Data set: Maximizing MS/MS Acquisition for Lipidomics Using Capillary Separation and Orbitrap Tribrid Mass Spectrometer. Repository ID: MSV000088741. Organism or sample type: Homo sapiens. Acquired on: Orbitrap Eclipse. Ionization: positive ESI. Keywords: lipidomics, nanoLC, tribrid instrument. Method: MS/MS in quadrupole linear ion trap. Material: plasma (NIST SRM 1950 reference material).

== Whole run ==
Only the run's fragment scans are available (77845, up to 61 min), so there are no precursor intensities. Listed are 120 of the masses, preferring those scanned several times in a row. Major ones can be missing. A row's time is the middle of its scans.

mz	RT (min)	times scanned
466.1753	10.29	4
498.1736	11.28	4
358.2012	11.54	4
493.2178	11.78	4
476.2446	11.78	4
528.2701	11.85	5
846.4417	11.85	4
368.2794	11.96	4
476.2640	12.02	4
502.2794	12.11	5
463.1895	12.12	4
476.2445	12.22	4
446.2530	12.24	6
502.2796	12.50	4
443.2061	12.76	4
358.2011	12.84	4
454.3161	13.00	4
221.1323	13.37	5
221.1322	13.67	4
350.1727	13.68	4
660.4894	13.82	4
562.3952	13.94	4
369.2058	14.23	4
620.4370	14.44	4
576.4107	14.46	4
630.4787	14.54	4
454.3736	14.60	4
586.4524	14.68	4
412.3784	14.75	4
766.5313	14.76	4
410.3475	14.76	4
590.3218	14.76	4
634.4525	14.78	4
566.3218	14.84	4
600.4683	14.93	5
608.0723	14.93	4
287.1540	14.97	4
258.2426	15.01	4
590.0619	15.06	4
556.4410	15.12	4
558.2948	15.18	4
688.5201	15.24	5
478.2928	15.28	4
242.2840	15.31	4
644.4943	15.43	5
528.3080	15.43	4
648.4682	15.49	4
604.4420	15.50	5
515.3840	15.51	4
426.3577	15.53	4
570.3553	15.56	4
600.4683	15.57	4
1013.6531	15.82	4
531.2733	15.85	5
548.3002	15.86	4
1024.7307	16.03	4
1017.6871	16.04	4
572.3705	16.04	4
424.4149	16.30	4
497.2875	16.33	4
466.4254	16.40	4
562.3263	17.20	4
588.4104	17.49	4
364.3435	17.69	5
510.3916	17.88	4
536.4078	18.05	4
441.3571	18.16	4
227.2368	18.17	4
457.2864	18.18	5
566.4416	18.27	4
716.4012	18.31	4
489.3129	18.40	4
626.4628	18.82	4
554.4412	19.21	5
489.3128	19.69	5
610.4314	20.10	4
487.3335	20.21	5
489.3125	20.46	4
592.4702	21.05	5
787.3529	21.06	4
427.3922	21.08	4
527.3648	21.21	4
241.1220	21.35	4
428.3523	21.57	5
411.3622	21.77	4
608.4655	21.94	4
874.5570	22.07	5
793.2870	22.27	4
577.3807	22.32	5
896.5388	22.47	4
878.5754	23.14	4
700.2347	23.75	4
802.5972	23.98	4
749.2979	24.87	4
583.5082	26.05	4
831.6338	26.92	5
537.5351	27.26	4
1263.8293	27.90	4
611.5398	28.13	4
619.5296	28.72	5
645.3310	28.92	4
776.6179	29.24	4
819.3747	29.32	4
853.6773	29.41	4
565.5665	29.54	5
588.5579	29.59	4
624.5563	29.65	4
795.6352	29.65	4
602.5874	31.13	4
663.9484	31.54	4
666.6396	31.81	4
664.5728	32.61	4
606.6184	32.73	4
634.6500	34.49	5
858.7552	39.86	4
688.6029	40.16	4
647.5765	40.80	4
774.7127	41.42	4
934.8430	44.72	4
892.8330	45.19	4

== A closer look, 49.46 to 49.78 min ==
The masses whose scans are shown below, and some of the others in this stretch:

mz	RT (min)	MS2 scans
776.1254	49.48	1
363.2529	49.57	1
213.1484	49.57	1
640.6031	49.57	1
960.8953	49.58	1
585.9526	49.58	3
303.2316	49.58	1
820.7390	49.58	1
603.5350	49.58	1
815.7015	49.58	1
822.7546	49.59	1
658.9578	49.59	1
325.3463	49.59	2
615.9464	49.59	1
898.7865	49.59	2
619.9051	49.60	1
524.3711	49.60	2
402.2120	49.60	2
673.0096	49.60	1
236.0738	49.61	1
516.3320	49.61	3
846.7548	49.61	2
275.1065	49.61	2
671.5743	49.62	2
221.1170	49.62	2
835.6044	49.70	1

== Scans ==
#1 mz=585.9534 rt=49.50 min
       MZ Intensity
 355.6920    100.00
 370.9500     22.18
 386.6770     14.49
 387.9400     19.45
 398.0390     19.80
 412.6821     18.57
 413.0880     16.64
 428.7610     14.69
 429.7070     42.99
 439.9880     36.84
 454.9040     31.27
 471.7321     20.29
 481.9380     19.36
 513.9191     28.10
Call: Reads as inorganic or metal-containing ion. (p = 0.65)

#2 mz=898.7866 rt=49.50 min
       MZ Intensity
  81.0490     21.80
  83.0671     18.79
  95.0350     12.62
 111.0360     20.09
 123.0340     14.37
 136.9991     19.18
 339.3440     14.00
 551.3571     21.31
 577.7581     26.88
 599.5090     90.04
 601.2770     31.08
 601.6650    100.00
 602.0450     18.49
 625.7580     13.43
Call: Ion formula C57H104NO6+; adduct and structure open.

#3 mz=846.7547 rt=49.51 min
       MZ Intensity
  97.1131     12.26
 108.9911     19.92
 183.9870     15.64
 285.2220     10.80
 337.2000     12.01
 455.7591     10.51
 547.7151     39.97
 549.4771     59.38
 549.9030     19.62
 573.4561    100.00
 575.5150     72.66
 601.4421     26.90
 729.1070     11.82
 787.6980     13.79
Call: Best ion formula, uncertain: C53H100NO6+.

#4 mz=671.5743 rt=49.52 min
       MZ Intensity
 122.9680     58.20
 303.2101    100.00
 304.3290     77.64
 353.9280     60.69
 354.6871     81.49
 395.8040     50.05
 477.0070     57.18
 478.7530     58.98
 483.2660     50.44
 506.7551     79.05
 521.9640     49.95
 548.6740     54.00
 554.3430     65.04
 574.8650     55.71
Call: Best ion formula, uncertain: C45H76NaO2+. This ion alone may not settle the call. Much of the strong signal is not assigned to this ion.

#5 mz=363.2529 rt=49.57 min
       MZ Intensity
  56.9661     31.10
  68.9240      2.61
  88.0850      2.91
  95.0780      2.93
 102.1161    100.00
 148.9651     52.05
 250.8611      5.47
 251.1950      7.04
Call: Best ion formula, uncertain: C22H35O4+. Much of the strong signal is not assigned to this ion.

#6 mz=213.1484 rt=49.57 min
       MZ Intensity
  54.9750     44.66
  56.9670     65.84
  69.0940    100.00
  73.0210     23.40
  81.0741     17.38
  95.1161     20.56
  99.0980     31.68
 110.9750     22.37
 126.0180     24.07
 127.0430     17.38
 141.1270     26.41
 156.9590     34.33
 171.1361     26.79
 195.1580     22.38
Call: Best ion formula, uncertain: C12H21O3+. Much of the strong signal is not assigned to this ion.

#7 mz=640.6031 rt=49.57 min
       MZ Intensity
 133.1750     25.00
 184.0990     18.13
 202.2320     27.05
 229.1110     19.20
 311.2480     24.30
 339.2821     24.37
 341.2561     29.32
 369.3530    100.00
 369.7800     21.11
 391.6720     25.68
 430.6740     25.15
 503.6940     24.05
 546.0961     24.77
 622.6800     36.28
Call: [M+NH4]+ of CE 16:1, C43H74O2 (rule-based lipid annotation).

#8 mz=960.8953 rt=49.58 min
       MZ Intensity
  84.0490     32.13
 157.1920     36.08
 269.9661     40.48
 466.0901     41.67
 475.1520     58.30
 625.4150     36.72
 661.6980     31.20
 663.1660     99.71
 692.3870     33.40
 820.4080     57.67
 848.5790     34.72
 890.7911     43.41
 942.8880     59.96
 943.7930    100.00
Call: Best ion formula, uncertain: C61H118NO6+. Much of the strong signal is not assigned to this ion.

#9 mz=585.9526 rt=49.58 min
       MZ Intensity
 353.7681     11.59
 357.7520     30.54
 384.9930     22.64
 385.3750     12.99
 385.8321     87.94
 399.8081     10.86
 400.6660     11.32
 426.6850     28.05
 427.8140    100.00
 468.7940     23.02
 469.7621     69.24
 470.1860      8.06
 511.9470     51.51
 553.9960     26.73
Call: Reads as inorganic or metal-containing ion. (p = 0.65)

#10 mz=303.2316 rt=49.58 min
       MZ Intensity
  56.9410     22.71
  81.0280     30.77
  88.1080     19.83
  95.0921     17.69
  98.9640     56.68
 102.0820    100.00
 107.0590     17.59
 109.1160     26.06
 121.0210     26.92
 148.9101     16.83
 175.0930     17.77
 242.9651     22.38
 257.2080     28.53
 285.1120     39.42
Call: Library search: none. Formula: undetermined.

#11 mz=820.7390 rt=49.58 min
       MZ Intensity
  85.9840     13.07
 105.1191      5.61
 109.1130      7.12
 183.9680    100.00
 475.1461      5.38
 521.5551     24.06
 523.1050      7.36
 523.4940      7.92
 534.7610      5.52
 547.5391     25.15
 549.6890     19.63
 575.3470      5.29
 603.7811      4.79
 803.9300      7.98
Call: Best ion formula, uncertain: C51H98NO6+. Much of the strong signal is not assigned to this ion.

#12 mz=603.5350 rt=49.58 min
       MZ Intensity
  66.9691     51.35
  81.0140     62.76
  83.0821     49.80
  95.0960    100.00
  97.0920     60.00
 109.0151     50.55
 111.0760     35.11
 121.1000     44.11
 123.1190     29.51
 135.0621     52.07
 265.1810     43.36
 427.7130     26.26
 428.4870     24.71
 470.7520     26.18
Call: Best ion formula, uncertain: C39H71O4+.

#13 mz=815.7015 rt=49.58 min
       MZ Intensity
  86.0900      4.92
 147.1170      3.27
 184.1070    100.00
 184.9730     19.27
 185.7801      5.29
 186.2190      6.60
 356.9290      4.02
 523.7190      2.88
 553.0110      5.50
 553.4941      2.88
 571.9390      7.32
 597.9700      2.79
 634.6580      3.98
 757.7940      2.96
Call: Best ion formula, uncertain: C47H96N2O6P+. Much of the strong signal is not assigned to this ion.

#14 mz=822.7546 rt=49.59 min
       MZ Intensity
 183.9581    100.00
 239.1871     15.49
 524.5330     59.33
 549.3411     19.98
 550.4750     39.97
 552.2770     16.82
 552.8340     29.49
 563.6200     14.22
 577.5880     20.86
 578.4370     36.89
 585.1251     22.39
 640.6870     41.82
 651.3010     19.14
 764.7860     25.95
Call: Best ion formula, uncertain: C51H100NO6+. Much of the strong signal is not assigned to this ion.

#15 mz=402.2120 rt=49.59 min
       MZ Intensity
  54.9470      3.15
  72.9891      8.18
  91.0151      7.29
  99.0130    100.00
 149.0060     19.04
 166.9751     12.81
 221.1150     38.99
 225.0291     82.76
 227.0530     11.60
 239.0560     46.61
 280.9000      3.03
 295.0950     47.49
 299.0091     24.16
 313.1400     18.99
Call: Reads as siloxane background ion. This scan alone may not settle the call. (p = 0.93)

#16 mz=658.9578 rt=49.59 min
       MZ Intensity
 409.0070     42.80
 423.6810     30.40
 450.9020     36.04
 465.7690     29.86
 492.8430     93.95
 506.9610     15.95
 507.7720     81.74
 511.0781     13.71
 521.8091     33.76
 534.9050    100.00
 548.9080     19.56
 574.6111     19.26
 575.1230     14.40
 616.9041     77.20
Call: Reads as inorganic or metal-containing ion. (p = 0.65)

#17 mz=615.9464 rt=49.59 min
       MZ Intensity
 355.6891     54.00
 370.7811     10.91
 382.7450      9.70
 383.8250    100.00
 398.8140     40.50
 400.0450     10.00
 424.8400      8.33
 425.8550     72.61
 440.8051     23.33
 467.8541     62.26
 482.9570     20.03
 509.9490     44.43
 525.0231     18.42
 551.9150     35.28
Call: Reads as inorganic or metal-containing ion. (p = 0.65)

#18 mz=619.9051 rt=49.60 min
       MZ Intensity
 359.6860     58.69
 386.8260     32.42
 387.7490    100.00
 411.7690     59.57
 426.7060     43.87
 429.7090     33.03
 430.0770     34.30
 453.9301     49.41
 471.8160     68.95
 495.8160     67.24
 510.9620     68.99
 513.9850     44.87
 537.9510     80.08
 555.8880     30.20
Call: Reads as inorganic or metal-containing ion. (p = 0.65)

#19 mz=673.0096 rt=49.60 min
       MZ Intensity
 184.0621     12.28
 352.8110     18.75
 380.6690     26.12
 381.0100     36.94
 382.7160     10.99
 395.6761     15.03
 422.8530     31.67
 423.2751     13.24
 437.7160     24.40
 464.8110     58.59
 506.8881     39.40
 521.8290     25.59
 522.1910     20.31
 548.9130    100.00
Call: Reads as inorganic or metal-containing ion. (p = 0.65)

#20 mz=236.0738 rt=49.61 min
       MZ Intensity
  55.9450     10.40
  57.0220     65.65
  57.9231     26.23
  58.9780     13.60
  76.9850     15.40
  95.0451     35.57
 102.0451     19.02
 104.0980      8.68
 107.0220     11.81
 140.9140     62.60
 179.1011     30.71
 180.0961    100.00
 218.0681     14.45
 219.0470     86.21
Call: Best ion formula, uncertain: C12H14NO2S+.

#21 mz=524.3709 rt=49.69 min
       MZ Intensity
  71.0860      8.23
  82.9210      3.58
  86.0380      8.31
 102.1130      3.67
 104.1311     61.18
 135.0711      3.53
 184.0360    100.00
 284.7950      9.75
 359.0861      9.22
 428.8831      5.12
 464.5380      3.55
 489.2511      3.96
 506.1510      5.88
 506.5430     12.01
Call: Best ion formula, uncertain: C26H55NO7P+. (p = 0.59).
Fragment ions: m/z 71.0860 C5H11+; m/z 184.0360 C4H11NO5P+

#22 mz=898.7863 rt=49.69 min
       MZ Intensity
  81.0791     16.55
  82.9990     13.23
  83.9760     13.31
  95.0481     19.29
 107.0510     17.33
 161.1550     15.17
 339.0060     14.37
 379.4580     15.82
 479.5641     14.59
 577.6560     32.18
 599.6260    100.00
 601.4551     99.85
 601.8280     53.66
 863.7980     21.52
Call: Best ion formula, uncertain: C57H104NO6+.

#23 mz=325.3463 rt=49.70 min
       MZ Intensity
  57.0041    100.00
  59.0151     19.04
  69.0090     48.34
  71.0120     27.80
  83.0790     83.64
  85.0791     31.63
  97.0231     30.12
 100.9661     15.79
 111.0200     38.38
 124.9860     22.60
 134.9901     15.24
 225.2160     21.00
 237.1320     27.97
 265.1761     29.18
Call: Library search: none. Formula: undetermined.

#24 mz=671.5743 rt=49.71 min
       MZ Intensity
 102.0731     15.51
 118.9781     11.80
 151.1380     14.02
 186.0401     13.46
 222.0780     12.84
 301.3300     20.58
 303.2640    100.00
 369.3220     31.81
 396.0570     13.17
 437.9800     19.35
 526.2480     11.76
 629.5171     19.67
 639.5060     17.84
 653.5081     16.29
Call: Best ion formula, uncertain: C45H76NaO2+. This ion alone may not settle the call.

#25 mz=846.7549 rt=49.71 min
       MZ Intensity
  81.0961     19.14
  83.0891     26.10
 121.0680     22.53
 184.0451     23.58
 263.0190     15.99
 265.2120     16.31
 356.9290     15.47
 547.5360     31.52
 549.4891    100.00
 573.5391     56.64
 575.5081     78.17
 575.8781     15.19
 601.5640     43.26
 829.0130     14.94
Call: Ion formula C53H100NO6+; adduct and structure open.

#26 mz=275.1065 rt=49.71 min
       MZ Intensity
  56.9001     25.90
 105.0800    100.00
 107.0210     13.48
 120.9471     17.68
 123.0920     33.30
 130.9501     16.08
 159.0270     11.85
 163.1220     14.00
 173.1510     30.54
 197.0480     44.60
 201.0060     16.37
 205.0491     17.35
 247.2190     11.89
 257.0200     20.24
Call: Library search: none. Formula: undetermined.

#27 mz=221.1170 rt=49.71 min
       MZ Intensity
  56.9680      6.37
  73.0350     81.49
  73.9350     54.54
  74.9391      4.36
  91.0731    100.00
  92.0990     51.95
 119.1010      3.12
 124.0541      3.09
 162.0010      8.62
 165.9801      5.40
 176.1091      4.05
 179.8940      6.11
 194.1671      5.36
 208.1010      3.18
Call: Best ion formula, uncertain: C13H17O3+. This scan alone may not settle the call. Much of the strong signal is not assigned to this ion.

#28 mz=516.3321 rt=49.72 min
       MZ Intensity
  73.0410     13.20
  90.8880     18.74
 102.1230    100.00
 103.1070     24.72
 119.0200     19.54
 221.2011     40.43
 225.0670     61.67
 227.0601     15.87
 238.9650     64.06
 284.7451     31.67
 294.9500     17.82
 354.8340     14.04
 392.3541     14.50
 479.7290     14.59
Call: Best ion formula, uncertain: C30H46NO6+. This scan alone may not settle the call. Much of the strong signal is not assigned to this ion.

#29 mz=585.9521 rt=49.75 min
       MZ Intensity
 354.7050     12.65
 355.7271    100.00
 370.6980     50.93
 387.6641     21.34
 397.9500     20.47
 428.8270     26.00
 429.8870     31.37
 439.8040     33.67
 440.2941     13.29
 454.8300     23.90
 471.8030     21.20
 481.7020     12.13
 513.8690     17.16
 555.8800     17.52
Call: Reads as inorganic or metal-containing ion. (p = 0.65)

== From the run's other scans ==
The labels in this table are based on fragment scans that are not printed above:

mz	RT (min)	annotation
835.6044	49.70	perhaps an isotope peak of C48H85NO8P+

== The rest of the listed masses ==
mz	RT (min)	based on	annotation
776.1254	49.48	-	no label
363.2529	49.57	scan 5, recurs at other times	tentatively C22H35O4+ (the spectrum may be mixed) (perhaps background, or a peak's tail)
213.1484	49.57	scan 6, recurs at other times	tentatively C12H21O3+ (the spectrum may be mixed) (perhaps background, or a peak's tail)
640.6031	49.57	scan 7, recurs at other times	CE 16:1, C43H74O2 [M+NH4]+ (perhaps background, or a peak's tail)
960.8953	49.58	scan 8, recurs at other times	tentatively C61H118NO6+ (the spectrum may be mixed) (perhaps background, or a peak's tail)
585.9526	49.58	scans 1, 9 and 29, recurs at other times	probably an inorganic or metal-containing ion (perhaps background, or a peak's tail)
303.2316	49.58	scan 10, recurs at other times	no label (perhaps background, or a peak's tail)
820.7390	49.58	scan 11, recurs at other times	tentatively C51H98NO6+ (the spectrum may be mixed) (perhaps background, or a peak's tail)
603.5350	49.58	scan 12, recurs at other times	tentatively C39H71O4+ (perhaps background, or a peak's tail)
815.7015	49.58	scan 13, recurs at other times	tentatively C47H96N2O6P+ (the spectrum may be mixed) (perhaps background, or a peak's tail)
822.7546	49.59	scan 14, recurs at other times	tentatively C51H100NO6+ (the spectrum may be mixed) (perhaps background, or a peak's tail)
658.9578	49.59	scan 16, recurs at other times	probably an inorganic or metal-containing ion (perhaps background, or a peak's tail)
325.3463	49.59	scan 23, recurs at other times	no label (perhaps background, or a peak's tail)
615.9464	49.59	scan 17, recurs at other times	probably an inorganic or metal-containing ion (perhaps background, or a peak's tail)
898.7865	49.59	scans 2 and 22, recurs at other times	probably C57H104NO6+ (perhaps background, or a peak's tail)
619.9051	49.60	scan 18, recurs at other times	probably an inorganic or metal-containing ion (perhaps background, or a peak's tail)
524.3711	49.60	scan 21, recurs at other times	tentatively C26H55NO7P+ (perhaps background, or a peak's tail)
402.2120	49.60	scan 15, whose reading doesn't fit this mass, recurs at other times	no label (perhaps background, or a peak's tail)
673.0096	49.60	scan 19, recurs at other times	probably an inorganic or metal-containing ion (perhaps background, or a peak's tail)
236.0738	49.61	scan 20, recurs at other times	tentatively C12H14NO2S+ (perhaps background, or a peak's tail)
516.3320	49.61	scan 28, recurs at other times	tentatively C30H46NO6+ (the spectrum may be mixed) (perhaps background, or a peak's tail)
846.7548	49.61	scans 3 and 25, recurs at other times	tentatively C53H100NO6+ (perhaps background, or a peak's tail)
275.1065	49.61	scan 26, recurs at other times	no label (perhaps background, or a peak's tail)
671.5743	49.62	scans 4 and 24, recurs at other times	tentatively C45H76NaO2+ (the spectrum may be mixed) (perhaps background, or a peak's tail)
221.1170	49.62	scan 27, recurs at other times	tentatively C13H17O3+ (the spectrum may be mixed) (perhaps background, or a peak's tail)